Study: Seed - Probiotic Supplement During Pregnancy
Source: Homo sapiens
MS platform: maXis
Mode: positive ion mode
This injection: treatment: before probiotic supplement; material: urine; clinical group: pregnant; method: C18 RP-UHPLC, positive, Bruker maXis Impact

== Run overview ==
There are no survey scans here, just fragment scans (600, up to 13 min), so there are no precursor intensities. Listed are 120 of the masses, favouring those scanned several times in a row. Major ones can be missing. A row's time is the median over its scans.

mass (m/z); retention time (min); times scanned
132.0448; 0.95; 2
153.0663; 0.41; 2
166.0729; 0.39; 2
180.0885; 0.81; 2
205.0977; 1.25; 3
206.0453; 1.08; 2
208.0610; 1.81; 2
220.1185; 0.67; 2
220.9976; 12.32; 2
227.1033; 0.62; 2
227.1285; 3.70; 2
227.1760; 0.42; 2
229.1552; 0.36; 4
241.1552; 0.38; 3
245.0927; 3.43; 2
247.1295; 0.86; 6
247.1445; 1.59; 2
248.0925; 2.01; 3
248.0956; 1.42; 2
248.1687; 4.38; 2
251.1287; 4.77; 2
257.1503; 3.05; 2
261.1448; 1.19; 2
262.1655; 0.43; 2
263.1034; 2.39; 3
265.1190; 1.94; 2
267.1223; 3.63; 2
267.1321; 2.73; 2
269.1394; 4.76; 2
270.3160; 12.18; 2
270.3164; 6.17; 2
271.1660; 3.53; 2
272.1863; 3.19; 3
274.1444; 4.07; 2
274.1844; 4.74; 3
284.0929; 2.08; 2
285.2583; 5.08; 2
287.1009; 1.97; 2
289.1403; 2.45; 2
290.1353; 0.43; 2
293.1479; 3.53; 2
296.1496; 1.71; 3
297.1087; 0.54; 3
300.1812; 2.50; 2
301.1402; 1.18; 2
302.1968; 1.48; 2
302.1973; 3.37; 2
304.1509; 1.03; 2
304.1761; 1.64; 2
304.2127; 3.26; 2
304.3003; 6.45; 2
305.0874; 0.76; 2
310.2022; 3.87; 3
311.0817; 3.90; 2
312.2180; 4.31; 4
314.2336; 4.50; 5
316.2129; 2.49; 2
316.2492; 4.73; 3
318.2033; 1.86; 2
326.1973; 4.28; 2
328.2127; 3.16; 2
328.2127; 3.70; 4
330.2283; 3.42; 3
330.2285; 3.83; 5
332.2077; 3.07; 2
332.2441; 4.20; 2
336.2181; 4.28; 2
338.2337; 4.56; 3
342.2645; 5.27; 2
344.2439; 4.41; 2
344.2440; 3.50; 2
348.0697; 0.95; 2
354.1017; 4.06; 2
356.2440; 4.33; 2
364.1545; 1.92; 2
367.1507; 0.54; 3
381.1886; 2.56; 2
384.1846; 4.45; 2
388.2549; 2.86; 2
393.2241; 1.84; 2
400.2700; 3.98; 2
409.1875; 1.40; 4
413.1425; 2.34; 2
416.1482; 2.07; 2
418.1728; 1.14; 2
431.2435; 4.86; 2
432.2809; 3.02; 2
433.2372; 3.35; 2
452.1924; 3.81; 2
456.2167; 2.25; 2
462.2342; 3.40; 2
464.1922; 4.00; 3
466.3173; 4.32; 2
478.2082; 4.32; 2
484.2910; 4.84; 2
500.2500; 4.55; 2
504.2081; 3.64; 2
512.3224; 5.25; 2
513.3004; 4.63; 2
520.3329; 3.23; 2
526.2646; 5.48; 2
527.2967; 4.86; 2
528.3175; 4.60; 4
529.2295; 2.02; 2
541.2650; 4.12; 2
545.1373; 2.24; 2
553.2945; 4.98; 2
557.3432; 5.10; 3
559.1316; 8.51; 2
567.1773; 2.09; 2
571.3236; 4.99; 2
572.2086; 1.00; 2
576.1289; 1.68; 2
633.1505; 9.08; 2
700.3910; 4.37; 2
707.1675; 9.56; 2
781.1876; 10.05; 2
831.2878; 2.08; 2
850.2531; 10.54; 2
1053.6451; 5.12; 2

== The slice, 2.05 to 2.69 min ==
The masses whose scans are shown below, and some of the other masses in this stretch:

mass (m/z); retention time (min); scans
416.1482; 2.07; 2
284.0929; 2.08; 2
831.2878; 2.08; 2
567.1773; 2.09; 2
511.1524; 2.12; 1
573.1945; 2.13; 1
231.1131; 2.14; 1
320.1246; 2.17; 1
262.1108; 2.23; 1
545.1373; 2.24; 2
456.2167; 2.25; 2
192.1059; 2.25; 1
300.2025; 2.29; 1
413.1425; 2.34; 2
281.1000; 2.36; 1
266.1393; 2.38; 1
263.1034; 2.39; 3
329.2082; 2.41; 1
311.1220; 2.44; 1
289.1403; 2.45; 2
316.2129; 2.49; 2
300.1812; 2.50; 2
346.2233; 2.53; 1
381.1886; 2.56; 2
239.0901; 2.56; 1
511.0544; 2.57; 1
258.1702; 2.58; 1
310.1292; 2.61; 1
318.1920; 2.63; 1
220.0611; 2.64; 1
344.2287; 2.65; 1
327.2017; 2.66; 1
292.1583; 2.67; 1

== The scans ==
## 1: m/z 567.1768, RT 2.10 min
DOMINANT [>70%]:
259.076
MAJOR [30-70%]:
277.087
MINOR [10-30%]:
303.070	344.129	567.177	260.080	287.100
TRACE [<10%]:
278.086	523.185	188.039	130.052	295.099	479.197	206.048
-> Tentative formulas, best first: C24H31N4O10S+ 0.21.

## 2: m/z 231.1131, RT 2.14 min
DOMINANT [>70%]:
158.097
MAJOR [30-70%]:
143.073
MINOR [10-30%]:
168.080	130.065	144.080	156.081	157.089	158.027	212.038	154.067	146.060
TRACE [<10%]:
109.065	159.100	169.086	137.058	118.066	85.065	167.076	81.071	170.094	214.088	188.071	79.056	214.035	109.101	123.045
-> [M+H]+ of C13H14N2O2, probably Tetrahydroharman-3-carboxylic acid, CC1NC(C(=O)O)Cc2c1[nH]c1ccccc21.
Candidates for C13H14N2O2 [M+H]+, with the chance of each:
  Tetrahydroharman-3-carboxylic acid, CC1NC(C(=O)O)Cc2c1[nH]c1ccccc21, p=0.71
  CC1c2c([nH]c3ccccc23)CNC1C(=O)O, p=0.04
  other, p=0.25
Assigned peaks:
  214.088: C13H12NO2+ (NH3 lost)
  188.071: C11H10NO2+ (C2H5N lost)
  158.097: C11H12N+ (C2H3NO2 lost)
  157.089: C11H11N+•
  156.081: C11H10N+ (C2H5NO2 lost)
  146.060: C9H8NO+ (C4H7NO lost)
  144.080: C10H10N+ (C3H5NO2 lost)
  143.073: C10H9N+•
  130.065: C9H8N+ indolylmethyl (quinolinium)
  123.045: C7H7O2+
  118.066: C8H8N+
  109.065: C7H9O+
  85.065: C5H9O+
  81.071: C6H9+

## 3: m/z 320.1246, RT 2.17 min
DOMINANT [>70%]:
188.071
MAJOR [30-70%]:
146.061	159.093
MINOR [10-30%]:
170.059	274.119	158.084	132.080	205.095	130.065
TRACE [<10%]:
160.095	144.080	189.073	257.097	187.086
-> Tentatively NC(CC(=O)NC(Cc1c[nH]c2ccccc12)C(=O)O)C(=O)O or a related isomer (C15H17N3O5, [M+H]+).
Candidates for C15H17N3O5 [M+H]+, with the chance of each:
  NC(CC(=O)NC(Cc1c[nH]c2ccccc12)C(=O)O)C(=O)O, p=0.40
  aspartyltryptophan, NC(CC(=O)O)C(=O)NC(Cc1c[nH]c2ccccc12)C(=O)O, p=0.21
  other, p=0.39
Assigned peaks:
  274.119: C14H16N3O3+ (CH2O2 lost)
  188.071: C11H10NO2+
  187.086: C11H11N2O+
  159.093: C10H11N2+
  158.084: C10H10N2+•
  146.061: C9H8NO+
  130.065: C9H8N+

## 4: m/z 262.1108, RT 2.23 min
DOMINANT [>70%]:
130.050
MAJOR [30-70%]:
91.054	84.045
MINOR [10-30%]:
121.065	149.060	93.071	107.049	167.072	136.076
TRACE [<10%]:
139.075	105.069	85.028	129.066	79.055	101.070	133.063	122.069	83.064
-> Best ion formula, uncertain: C11H20NO4S+. The call may need more than this one scan.
Assigned peaks:
  149.060: C9H9O2+
  136.076: C8H10NO+
  130.050: C5H8NO3+
  121.065: C8H9O+
  107.049: C7H7O+
  105.069: C8H9+
  93.071: C7H9+
  91.054: C7H7+
  85.028: C4H5O2+
  84.045: C4H6NO+
  79.055: C6H7+

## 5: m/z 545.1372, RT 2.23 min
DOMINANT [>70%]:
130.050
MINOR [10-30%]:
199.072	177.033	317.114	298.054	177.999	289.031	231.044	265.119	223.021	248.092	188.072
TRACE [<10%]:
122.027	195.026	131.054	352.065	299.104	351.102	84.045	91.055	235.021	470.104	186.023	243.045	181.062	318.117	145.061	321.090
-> C21H29N4O9S2+; most likely C21H28N4O9S2 as [M+H]+. No structure assigned.
Candidates for C21H28N4O9S2 [M+H]+, with the chance of each:
  NC(CSSCC(NC(=O)CCC(NC(=O)Cc1ccccc1)C(=O)O)C(=O)NCC(=O)O)C(=O)O (in silico), p=0.20
  other, p=0.80
Assigned peaks:
  265.119: C13H17N2O4+
  248.092: C13H14NO4+
  199.072: C8H11N2O4+
  188.072: C11H10NO2+
  186.023: C7H8NO3S+
  181.062: C8H9N2O3+
  177.999: C4H4NO7+
  145.061: C5H9N2O3+
  130.050: C5H8NO3+
  122.027: C3H8NO2S+
  91.055: C7H7+
  84.045: C4H6NO+

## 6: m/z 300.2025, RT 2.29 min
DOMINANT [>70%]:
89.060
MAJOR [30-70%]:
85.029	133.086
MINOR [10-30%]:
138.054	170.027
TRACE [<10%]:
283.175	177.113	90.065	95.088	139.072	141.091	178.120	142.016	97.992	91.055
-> [M+NH4]+ of C12H26O7, probably Hexaethylene glycol, OCCOCCOCCOCCOCCOCCO. Likely class: Organooxygen compounds. A better scan would help confirm this.
Candidates for C12H26O7 [M+NH4]+, with the chance of each:
  Hexaethylene glycol, OCCOCCOCCOCCOCCOCCO, p=0.82
  other, p=0.18
Assigned peaks:
  141.091: C8H13O2+
  133.086: C6H13O3+ (*CCOCCOCCO)
  91.055: C7H7+
  89.060: C4H9O2+ (*CCOCCO)
  85.029: C4H5O2+

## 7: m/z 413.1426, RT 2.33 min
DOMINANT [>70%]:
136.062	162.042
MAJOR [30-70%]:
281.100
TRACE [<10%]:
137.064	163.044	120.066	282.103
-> [M+H]+ of N6-Threonylcarbamoyladenosine (C15H20N6O8); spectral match. CC(O)C(NC(=O)Nc1ncnc2c1ncn2C1OC(CO)C(O)C1O)C(=O)O.
Assigned peaks:
  281.100: C10H13N6O4+ (*n1cnc2c(NC(=O)NC(C(=O)O)C(C)O)ncnc21)
  162.042: C6H4N5O+
  136.062: C5H6N5+ protonated adenine
  120.066: C4H10NO3+ (*NC(C(=O)O)C(C)O)

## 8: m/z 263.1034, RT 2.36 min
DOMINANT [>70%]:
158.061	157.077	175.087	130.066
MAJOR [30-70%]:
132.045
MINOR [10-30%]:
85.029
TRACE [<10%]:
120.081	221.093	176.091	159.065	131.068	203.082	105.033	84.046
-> C13H15N2O4+; most likely C13H14N2O4 as [M+H]+. No structure assigned.
Assigned peaks:
  221.093: C11H13N2O3+ (C2H2O lost)
  203.082: C11H11N2O2+ (C2H4O2 lost)
  175.087: C10H11N2O+ (C3H4O3 lost)
  158.061: C10H8NO+
  157.077: C10H9N2+
  132.045: C8H6NO+
  130.066: C9H8N+
  120.081: C8H10N+
  105.033: C7H5O+
  85.029: C4H5O2+
  84.046: C4H6NO+

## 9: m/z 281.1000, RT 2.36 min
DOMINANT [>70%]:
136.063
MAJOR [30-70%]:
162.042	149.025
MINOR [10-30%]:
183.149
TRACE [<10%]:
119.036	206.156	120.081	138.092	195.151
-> C10H13N6O4+; most likely C10H12N6O4 as [M+H]+. No structure assigned.
Assigned peaks:
  162.042: C6H4N5O+
  136.063: C5H6N5+
  119.036: C5H3N4+

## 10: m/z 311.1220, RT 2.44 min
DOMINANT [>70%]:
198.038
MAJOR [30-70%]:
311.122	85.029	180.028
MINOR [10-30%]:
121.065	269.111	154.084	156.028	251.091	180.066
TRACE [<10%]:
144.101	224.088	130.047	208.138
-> C12H20N2NaO6+; most likely C12H20N2O6 as [M+Na]+. No structure assigned. Another ion of the same compound would help confirm this.
Assigned peaks:
  311.122: C12H20N2NaO6+ precursor
  269.111: C10H18N2NaO5+ (C2H2O lost)
  251.091: C11H16NaO5+ (CH4N2O lost)
  198.038: C6H9NNaO5+
  180.066: C9H10NO3+
  180.028: C6H7NNaO4+
  154.084: C6H13NNaO2+
  130.047: C3H9NNaO3+
  121.065: C8H9O+
  85.029: C4H5O2+

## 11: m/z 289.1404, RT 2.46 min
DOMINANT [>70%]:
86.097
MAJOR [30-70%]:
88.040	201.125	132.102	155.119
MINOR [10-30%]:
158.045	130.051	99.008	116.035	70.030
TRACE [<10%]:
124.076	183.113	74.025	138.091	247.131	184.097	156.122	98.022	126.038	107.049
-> Elutes with scan 10, and the two masses fit one molecule, C12H20N2O6, as [M+Na]+ there and [M+H]+ here. That would make the ion C12H21N2O6+.
Assigned peaks:
  247.131: C10H19N2O5+ (C2H2O lost)
  201.125: C9H17N2O3+ (C3H4O3 lost)
  184.097: C9H14NO3+
  183.113: C9H15N2O2+
  158.045: C6H8NO4+
  155.119: C8H15N2O+
  138.091: C8H12NO+
  132.102: C6H14NO2+
  130.051: C5H8NO3+
  124.076: C7H10NO+
  116.035: C4H6NO3+
  107.049: C7H7O+
  99.008: C4H3O3+
  88.040: C3H6NO2+
  86.097: C5H12N+
  70.030: C3H4NO+

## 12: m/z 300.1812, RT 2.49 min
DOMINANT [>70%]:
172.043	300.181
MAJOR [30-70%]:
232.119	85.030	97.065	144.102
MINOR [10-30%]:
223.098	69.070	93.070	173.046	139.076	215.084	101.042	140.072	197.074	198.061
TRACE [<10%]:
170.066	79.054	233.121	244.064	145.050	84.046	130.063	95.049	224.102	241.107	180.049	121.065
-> Level 3: CAR 8:2;O | C15H25NO5 | [M+H]+. Only the carbons, unsaturation and extra oxygens of the chain are known.
Assigned peaks:
  300.181: C15H26NO5+ precursor
  232.119: C10H18NO5+ (C5H8 lost)
  223.098: C12H15O4+
  145.050: C6H9O4+
  144.102: C7H14NO2+
  140.072: C7H10NO2+
  139.076: C8H11O2+
  121.065: C8H9O+
  97.065: C6H9O+
  95.049: C6H7O+
  93.070: C7H9+
  85.030: C4H5O2+
  79.054: C6H7+
  69.070: C5H9+

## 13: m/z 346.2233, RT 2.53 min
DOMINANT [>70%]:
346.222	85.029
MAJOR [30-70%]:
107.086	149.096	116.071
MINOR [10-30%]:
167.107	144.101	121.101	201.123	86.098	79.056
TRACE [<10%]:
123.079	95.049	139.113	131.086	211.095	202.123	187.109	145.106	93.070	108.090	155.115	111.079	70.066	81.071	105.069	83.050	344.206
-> C17H32NO6+; most likely C17H31NO6 as [M+H]+. No structure assigned.
Assigned peaks:
  346.222: C17H32NO6+ precursor
  167.107: C10H15O2+
  149.096: C10H13O+
  139.113: C9H15O+
  131.086: C10H11+
  121.101: C9H13+
  116.071: C5H10NO2+
  107.086: C8H11+
  95.049: C6H7O+
  93.070: C7H9+
  85.029: C4H5O2+
  83.050: C5H7O+
  70.066: C4H8N+

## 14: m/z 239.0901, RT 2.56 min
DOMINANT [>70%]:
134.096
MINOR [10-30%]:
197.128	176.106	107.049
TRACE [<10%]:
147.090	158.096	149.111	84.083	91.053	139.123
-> Precursor loses C5H8O4 to 107.049. By mass alone: 134.096 C9H12N+.

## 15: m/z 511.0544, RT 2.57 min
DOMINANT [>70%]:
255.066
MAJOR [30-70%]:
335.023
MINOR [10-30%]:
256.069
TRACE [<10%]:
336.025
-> C21H19O13S+; most likely C21H18O13S as [M+H]+. No structure assigned.
Candidates for C21H18O13S [M+H]+, with the chance of each:
  Daidzein 7-glucuronide-4'-sulfate, O=C(O)C1OC(Oc2ccc3c(=O)c(-c4ccc(OS(=O)(=O)O)cc4)coc3c2)C(O)C(O)C1O, p=0.23
  Daidzein 4'-glucuronide-7-sulfate, O=C(O)C1OC(Oc2ccc(-c3coc4cc(OS(=O)(=O)O)ccc4c3=O)cc2)C(O)C(O)C1O, p=0.06
  other, p=0.71
Assigned peaks:
  335.023: C15H11O7S+
  255.066: C15H11O4+

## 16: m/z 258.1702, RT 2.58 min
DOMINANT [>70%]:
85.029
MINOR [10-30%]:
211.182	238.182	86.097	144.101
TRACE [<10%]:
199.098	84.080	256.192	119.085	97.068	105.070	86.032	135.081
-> Lipid: CAR 6:1 (C13H23NO4, [M+H]+). Double-bond position and branching are not determined.
Assigned peaks:
  135.081: C9H11O+
  119.085: C9H11+
  105.070: C8H9+
  86.097: C5H12N+
  85.029: C4H5O2+

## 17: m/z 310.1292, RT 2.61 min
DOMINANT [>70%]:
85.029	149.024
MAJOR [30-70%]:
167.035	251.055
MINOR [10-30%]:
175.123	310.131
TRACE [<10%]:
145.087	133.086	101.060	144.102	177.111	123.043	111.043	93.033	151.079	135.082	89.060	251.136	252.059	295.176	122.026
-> Ion formula C15H20NO6+; adduct and structure open.
Assigned peaks:
  310.131: C15H20NO6+ precursor
  251.055: C12H11O6+ (C3H9N lost)
  167.035: C8H7O4+
  149.024: C8H5O3+
  145.087: C7H13O3+
  144.102: C7H14NO2+
  135.082: C9H11O+
  133.086: C6H13O3+
  101.060: C5H9O2+
  89.060: C4H9O2+
  85.029: C4H5O2+

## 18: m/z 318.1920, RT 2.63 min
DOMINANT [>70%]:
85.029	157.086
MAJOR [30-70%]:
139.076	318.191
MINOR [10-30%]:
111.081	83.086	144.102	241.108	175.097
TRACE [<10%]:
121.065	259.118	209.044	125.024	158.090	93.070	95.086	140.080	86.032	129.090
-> Fragments are those of a acylcarnitine. Mass fits CAR 8:1;O2, C15H27NO6, as [M+H]+.
Assigned peaks:
  318.191: C15H28NO6+ precursor
  259.118: C12H19O6+ (C3H9N lost)
  241.108: C12H17O5+
  175.097: C8H15O4+
  157.086: C8H13O3+
  144.102: C7H14NO2+
  139.076: C8H11O2+
  125.024: C6H5O3+
  121.065: C8H9O+
  111.081: C7H11O+
  95.086: C7H11+
  93.070: C7H9+
  85.029: C4H5O2+
  83.086: C6H11+

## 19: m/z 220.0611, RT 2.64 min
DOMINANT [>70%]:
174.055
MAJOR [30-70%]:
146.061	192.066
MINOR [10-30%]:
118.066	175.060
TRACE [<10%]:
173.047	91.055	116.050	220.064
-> C11H10NO4+; most likely C11H9NO4 as [M+H]+. No structure assigned.
Candidates for C11H9NO4 [M+H]+, with the chance of each:
  4-hydroxy-8-methoxyquinoline-2-carboxylic acid, COc1cccc2c(O)cc(C(=O)O)nc12, p=0.40
  2-(8-hydroxy-4-oxo-1H-quinolin-2-yl)acetic acid, O=C(O)Cc1cc(=O)c2cccc(O)c2[nH]1, p=0.04
  other, p=0.56
Assigned peaks:
  192.066: C10H10NO3+ (CO lost)
  174.055: C10H8NO2+ (CH2O2 lost)
  146.061: C9H8NO+ (C2H2O3 lost)
  118.066: C8H8N+
  116.050: C8H6N+
  91.055: C7H7+

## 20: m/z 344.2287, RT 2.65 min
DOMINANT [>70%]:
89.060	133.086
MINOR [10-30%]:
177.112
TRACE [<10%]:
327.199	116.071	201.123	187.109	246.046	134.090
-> heptaethylene glycol, OCCOCCOCCOCCOCCOCCOCCO; C14H30O8, [M+NH4]+. No standard was run. Likely class: Organooxygen compounds.
Candidates for C14H30O8 [M+NH4]+, with the chance of each:
  heptaethylene glycol, OCCOCCOCCOCCOCCOCCOCCO, p=0.93
  other, p=0.07
Assigned peaks:
  177.112: C8H17O4+ (*CCOCCOCCOCCO)
  133.086: C6H13O3+ (*CCOCCOCCO)
  89.060: C4H9O2+ (*CCOCCO)

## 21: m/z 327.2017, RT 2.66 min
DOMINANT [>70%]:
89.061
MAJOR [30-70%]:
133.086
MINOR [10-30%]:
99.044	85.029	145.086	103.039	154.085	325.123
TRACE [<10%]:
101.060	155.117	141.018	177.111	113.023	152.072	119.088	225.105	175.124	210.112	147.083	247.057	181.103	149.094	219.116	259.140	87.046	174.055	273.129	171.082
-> Comes out with scan 20, and the two masses fit one molecule, C14H30O8, as [M+NH4]+ there and [M+H]+ here. [M+H]+ of C14H30O8, probably heptaethylene glycol, OCCOCCOCCOCCOCCOCCOCCO. Likely class: Organooxygen compounds.
Candidates for C14H30O8 [M+H]+, with the chance of each:
  heptaethylene glycol, OCCOCCOCCOCCOCCOCCOCCO, p=0.81
  other, p=0.19
Assigned peaks:
  145.086: C7H13O3+
  141.018: C6H5O4+
  133.086: C6H13O3+ (*CCOCCOCCO)
  113.023: C5H5O3+
  103.039: C4H7O3+
  101.060: C5H9O2+
  99.044: C5H7O2+
  89.061: C4H9O2+ (*CCOCCO)
  85.029: C4H5O2+

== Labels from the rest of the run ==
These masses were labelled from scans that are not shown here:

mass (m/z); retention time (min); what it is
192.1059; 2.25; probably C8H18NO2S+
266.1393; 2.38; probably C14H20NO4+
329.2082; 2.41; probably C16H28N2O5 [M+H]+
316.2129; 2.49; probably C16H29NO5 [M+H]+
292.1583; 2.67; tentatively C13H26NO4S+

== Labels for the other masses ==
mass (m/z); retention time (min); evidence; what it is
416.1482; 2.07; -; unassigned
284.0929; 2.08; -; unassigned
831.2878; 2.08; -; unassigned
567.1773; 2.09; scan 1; unassigned
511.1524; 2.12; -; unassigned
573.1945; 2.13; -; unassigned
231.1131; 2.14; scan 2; likely Tetrahydroharman-3-carboxylic acid, C13H14N2O2 [M+H]+
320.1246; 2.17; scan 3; tentatively NC(CC(=O)NC(Cc1c[nH]c2ccccc12)C(=O)O)C(=O)O or an isomer, C15H17N3O5 [M+H]+
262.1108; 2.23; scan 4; tentatively C11H20NO4S+
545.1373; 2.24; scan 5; probably C21H28N4O9S2 [M+H]+
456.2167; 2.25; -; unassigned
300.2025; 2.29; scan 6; likely Hexaethylene glycol, C12H26O7 [M+NH4]+, usually a lab contaminant
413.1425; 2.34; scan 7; putatively N6-Threonylcarbamoyladenosine, C15H20N6O8 [M+H]+
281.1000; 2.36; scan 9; probably C10H12N6O4 [M+H]+
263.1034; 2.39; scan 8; probably C13H14N2O4 [M+H]+
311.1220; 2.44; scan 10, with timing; probably [M+Na]+ of the molecule that gives 289.1403 (C12H20N2O6)
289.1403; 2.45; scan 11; probably C12H20N2O6 [M+H]+
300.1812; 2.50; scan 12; CAR 8:2;O, C15H25NO5 [M+H]+
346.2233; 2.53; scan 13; probably C17H31NO6 [M+H]+
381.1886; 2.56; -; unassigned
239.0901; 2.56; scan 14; unassigned
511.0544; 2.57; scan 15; probably C21H18O13S [M+H]+
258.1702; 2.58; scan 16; CAR 6:1, C13H23NO4 [M+H]+
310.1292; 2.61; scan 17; C15H20NO6+
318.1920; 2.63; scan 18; CAR 8:1;O2, C15H27NO6 [M+H]+
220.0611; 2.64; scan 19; probably C11H9NO4 [M+H]+
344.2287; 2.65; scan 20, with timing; probably [M+NH4]+ of the molecule that gives 327.2017 (likely heptaethylene glycol), usually a lab contaminant
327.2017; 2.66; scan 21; likely heptaethylene glycol, C14H30O8 [M+H]+, usually a lab contaminant

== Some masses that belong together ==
- At 2.45 min, 2 masses probably come from one molecule, C12H20N2O6: 289.1403 [M+H]+ and 311.1220 [M+Na]+.
- At 2.66 min, 2 masses probably come from one molecule, likely heptaethylene glycol (C14H30O8), usually a lab contaminant: 327.2017 [M+H]+ and 344.2287 [M+NH4]+.